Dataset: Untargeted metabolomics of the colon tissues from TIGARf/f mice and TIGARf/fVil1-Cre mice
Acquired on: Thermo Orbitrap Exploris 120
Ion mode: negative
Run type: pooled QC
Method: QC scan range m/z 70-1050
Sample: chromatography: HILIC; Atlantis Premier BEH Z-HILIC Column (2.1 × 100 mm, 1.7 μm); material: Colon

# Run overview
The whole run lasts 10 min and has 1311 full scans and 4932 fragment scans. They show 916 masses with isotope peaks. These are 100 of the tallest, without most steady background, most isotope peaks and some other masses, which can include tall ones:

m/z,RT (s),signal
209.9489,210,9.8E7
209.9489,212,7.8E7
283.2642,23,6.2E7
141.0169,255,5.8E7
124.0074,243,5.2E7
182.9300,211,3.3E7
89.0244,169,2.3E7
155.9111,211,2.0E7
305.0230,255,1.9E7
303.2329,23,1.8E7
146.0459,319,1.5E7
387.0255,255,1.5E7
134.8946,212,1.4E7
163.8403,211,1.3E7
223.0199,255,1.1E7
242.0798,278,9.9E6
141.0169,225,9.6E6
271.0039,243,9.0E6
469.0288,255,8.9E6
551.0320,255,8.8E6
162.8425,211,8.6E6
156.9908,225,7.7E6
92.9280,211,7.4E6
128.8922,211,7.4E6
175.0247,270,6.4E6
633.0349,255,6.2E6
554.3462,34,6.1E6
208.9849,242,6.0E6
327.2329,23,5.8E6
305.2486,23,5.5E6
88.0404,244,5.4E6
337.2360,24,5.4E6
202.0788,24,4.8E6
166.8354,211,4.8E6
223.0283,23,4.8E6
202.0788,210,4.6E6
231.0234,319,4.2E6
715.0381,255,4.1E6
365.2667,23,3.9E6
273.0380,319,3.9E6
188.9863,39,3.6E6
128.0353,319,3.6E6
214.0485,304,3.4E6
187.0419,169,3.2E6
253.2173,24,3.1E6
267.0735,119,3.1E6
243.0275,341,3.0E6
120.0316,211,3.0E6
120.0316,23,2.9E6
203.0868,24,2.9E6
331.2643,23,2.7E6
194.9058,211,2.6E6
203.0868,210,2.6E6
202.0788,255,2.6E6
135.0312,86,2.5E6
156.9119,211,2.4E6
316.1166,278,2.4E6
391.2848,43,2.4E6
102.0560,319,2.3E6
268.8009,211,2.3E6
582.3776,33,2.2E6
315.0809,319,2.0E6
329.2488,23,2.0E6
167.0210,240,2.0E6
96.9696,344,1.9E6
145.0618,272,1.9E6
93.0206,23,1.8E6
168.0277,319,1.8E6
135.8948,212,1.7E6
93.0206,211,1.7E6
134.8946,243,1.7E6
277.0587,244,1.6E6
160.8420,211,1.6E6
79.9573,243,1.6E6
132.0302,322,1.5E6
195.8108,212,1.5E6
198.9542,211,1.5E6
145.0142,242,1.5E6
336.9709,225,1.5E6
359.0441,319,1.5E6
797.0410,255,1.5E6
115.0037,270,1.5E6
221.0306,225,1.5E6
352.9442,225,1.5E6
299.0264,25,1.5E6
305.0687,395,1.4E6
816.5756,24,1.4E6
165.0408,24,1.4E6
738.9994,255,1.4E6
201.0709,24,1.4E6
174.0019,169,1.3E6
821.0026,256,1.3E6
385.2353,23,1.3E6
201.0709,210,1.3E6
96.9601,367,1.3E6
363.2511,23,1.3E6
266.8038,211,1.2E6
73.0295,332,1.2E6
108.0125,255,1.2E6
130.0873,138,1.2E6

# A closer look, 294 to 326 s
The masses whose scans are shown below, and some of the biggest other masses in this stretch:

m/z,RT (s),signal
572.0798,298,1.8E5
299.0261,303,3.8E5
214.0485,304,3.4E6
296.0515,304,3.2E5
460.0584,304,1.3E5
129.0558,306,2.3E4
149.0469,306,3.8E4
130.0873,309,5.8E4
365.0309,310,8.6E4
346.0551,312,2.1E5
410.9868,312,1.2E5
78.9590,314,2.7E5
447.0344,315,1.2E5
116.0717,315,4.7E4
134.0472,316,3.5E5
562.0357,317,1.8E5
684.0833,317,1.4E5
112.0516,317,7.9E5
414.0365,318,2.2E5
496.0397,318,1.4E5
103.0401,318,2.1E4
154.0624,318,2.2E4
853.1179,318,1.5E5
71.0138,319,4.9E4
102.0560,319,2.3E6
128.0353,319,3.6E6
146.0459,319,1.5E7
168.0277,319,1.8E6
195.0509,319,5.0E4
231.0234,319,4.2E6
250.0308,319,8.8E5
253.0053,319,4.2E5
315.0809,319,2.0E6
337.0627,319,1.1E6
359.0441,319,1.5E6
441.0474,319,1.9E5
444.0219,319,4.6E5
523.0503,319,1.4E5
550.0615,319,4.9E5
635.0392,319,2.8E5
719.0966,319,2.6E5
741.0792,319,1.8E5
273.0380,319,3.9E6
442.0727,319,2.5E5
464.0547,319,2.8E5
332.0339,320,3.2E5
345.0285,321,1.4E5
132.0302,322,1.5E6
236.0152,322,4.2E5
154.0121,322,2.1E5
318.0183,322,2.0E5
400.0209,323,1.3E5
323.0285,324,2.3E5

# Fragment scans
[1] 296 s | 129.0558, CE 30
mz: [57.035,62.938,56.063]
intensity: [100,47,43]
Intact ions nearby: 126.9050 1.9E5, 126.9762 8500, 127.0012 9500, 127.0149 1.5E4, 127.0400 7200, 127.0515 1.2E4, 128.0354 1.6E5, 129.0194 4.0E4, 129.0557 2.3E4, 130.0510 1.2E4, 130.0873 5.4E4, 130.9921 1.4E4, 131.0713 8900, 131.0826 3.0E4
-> Ion C6H9O3-, likely [M-H]- of C6H10O3; structure open.
Ranked candidates for C6H10O3 [M-H]-: 4-Acetylbutyric acid, CC(=O)CCCC(=O)O: 0.34; 4-hydroxy-4-methylpent-2-enoic acid, CC(C)(O)C=CC(=O)O: 0.04; other: 0.62
Annotated peaks: 57.035 C3H5O- (C3H4O2 lost)

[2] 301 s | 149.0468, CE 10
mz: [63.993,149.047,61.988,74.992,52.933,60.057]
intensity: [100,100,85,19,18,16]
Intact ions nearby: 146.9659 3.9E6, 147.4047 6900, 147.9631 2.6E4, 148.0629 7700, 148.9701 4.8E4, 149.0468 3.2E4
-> Best ion formula, uncertain: C6H5N4O-. Much of the strong signal is not assigned to this ion. The spectrum may be mixed.

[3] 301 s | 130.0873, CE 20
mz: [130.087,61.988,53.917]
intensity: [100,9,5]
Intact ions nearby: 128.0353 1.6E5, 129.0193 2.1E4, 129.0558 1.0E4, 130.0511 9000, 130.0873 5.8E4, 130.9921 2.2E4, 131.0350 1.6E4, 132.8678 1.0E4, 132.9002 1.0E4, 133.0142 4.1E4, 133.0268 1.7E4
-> The ion is C6H12NO2-. A better scan would help confirm this.

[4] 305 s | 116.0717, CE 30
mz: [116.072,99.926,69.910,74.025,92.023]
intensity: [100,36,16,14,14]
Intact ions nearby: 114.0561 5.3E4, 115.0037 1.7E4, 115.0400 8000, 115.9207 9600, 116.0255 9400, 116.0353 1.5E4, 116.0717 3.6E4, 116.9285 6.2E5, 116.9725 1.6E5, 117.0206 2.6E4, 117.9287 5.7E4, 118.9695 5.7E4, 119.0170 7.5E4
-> Ion C5H10NO2-, likely [M-H]- of C5H11NO2; structure open.

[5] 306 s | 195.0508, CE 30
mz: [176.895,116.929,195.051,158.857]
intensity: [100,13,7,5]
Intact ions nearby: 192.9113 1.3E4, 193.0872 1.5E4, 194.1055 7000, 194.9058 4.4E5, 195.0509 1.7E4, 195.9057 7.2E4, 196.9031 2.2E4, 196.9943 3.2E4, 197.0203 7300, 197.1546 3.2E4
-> Best ion formula, uncertain: C6H11O7-. The spectrum may be mixed.

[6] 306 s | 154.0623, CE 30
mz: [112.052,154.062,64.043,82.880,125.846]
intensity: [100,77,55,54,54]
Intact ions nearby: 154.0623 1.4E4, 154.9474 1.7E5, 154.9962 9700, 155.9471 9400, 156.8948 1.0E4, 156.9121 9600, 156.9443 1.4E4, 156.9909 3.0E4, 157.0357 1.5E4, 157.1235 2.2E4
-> Best ion formula, uncertain: C6H8N3O2-.

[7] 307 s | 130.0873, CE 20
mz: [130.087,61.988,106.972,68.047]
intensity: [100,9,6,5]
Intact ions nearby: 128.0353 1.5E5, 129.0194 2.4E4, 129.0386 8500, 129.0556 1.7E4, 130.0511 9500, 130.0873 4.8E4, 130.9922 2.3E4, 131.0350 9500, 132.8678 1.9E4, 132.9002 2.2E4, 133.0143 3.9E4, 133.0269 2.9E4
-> The ion is C6H12NO2-.

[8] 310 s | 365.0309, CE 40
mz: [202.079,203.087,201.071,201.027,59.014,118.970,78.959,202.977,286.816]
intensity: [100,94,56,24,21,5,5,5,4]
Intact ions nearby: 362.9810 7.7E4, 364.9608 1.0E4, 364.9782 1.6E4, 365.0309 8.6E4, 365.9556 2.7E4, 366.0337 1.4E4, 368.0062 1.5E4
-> Small ions: 59.014 C2H3O2-. Candidate ion formulas, none certain: C22H12Cl2F-, score 0.13. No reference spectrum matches.

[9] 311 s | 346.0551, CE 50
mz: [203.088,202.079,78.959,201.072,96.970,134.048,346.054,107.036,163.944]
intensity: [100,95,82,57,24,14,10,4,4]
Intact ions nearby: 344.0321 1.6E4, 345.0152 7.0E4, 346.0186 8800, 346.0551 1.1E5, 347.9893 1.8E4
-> Best ion formula, uncertain: C10H13N5O7P-. Much of the strong signal is not assigned to this ion.

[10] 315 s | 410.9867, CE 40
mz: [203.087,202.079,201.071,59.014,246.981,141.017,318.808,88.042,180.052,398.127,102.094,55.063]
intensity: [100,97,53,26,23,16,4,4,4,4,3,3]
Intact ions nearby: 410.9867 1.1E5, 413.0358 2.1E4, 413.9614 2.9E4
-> Small ions: 59.014 C2H3O2-. Candidate ion formulas, none certain: C18H13Cl2O5S-, score 0.19. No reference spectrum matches.

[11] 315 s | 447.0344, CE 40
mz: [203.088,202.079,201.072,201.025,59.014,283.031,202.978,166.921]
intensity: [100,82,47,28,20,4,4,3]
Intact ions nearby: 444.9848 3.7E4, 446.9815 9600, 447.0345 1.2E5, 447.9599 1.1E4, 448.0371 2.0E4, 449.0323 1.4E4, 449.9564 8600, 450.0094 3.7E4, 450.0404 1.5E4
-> Small ions: 59.014 C2H3O2-. Formula: undetermined. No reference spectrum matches.

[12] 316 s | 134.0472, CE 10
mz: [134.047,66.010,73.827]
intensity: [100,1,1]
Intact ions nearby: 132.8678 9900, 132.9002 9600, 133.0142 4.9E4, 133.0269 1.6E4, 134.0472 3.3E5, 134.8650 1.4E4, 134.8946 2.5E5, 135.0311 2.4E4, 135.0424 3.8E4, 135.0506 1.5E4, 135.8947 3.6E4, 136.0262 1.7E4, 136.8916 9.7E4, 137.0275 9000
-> The ion is C5H4N5-. A better scan would help confirm this.

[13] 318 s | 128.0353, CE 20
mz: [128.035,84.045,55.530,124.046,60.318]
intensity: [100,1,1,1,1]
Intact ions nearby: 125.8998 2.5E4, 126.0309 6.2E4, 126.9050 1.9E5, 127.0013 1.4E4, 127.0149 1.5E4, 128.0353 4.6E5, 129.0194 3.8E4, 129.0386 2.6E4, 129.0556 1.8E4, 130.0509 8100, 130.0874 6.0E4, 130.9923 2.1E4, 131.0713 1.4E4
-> The ion is C5H6NO3-. This ion alone may not settle the call.

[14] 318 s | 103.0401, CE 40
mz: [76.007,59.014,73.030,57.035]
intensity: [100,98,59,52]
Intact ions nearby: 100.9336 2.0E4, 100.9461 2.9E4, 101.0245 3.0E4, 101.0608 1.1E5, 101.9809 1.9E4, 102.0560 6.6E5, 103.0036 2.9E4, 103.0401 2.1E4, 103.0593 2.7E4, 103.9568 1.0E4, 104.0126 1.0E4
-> The ion is C4H7O3-. Likely class: Organooxygen compounds. May be an in-source fragment. The spectrum may be mixed.
Annotated peaks: 73.030 C3H5O2- (CH2O lost); 59.014 C2H3O2- (C2H4O lost); 57.035 C3H5O- (CH2O2 lost)

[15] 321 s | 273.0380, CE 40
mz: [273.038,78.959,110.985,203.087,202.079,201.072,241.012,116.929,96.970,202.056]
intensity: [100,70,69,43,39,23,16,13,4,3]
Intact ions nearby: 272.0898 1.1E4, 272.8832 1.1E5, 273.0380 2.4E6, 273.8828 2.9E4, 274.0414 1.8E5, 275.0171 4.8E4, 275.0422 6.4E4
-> Ion C7H14O9P-, likely [M-H]- of C7H15O9P; structure open.
Ranked candidates for C7H15O9P [M-H]-: COP(=O)(O)OC1C(O)C(O)C(O)C(O)C1O: 0.44; COP(=O)(O)OC1OC(CO)C(O)C(O)C1O: 0.24; COP(=O)(O)OCC1OC(O)C(O)C(O)C1O: 0.05; COC1OC(COP(=O)(O)O)C(O)C(O)C1O: 0.05; other: 0.22
Annotated peaks: 273.038 C7H14O9P- (precursor); 241.012 C6H10O8P- (CH4O lost); 110.985 CH4O4P-; 96.970 H2O4P-; 78.959 O3P-

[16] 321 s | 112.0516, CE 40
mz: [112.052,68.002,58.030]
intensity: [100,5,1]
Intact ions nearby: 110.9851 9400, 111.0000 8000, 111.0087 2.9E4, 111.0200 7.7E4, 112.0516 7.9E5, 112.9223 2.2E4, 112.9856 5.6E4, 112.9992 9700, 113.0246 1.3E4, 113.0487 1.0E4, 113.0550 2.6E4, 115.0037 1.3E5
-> Ion C4H6N3O-, likely [M-H]- of C4H7N3O; structure open.
Annotated peaks: 112.052 C4H6N3O- (precursor); 68.002 C2N2O-•; 58.030 C2H4NO- (C2H2N2 lost)

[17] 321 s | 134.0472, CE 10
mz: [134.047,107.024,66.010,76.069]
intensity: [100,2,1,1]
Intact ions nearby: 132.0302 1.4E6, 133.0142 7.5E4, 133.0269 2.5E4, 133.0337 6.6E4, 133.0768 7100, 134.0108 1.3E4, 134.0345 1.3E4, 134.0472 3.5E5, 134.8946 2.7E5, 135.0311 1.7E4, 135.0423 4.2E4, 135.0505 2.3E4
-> The ion is C5H4N5-.

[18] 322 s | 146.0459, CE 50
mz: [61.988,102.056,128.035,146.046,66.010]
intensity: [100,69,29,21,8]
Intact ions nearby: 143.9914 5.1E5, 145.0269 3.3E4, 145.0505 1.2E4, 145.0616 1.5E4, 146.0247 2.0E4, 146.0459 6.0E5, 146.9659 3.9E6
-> The ion is C5H8NO4-. Likely class: Carboxylic acids and derivatives.
Annotated peaks: 146.046 C5H8NO4- (precursor); 128.035 C5H6NO3- (H2O lost); 102.056 C4H8NO2- (CO2 lost)

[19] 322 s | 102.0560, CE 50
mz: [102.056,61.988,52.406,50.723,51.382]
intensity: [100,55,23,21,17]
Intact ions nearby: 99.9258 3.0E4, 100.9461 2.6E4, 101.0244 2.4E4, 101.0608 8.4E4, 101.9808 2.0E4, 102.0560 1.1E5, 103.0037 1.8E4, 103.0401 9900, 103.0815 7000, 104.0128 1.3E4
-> Appears at about the same time as scan 18, whose fragments include this mass, so it may be a piece formed before the scan. Going by this scan only: The ion is C4H8NO2-. May be an in-source fragment. Much of the strong signal is not assigned to this ion.

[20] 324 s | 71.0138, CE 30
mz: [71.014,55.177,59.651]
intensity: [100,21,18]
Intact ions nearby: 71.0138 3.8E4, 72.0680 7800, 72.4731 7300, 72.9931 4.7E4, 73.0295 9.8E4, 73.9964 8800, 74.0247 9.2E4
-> The ion is C3H3O2-. May be an in-source fragment.

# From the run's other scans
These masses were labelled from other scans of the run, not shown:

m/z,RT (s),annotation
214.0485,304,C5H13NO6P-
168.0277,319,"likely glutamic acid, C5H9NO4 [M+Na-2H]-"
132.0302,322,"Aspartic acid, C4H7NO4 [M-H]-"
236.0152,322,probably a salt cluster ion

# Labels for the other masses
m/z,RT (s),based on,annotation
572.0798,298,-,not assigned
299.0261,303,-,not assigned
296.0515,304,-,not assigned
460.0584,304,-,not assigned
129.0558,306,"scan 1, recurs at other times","probably C6H10O3 [M-H]- (perhaps background, or a peak's tail)"
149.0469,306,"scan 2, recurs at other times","tentatively C6H5N4O- (the spectrum may be mixed) (perhaps background, or a peak's tail)"
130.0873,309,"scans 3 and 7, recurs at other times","probably C6H12NO2- (perhaps background, or a peak's tail)"
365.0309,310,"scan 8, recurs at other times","not assigned (perhaps background, or a peak's tail)"
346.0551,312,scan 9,tentatively C10H13N5O7P- (the spectrum may be mixed)
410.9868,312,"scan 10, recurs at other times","not assigned (perhaps background, or a peak's tail)"
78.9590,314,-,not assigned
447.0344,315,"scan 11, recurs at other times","not assigned (perhaps background, or a peak's tail)"
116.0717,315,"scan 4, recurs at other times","probably C5H11NO2 [M-H]- (perhaps background, or a peak's tail)"
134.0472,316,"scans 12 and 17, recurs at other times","probably C5H4N5- (perhaps background, or a peak's tail)"
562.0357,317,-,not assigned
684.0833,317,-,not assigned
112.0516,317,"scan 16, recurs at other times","probably C4H7N3O [M-H]- (perhaps background, or a peak's tail)"
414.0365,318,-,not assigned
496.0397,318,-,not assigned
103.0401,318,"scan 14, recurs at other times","C4H7O3- (the spectrum may be mixed) (perhaps background, or a peak's tail)"
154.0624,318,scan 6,tentatively C6H8N3O2-
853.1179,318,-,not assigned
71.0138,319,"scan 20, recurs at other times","probably C3H3O2- (perhaps background, or a peak's tail)"
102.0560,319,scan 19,probably C4H8NO2- (the spectrum may be mixed)
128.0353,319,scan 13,probably C5H6NO3-
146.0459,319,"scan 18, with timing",probably [M-H]- of the molecule that gives 168.0277 (likely glutamic acid)
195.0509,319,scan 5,tentatively C6H11O7- (the spectrum may be mixed)
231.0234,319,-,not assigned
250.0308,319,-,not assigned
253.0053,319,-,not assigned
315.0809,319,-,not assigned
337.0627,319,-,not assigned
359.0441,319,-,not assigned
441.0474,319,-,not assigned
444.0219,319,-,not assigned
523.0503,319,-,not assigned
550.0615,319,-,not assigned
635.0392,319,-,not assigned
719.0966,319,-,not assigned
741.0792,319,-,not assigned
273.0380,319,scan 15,probably C7H15O9P [M-H]-
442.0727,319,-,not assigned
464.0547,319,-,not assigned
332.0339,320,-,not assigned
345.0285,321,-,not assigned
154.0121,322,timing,probably [M+Na-2H]- of the molecule that gives 132.0302 (Aspartic acid)
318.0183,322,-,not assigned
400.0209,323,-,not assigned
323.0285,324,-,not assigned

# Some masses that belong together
- At 319 s, 2 masses probably come from one molecule, likely glutamic acid (C5H9NO4): 168.0277 [M+Na-2H]- and 146.0459 [M-H]-.
- At 322 s, 2 masses probably come from one molecule, Aspartic acid (C4H7NO4): 132.0302 [M-H]- and 154.0121 [M+Na-2H]-.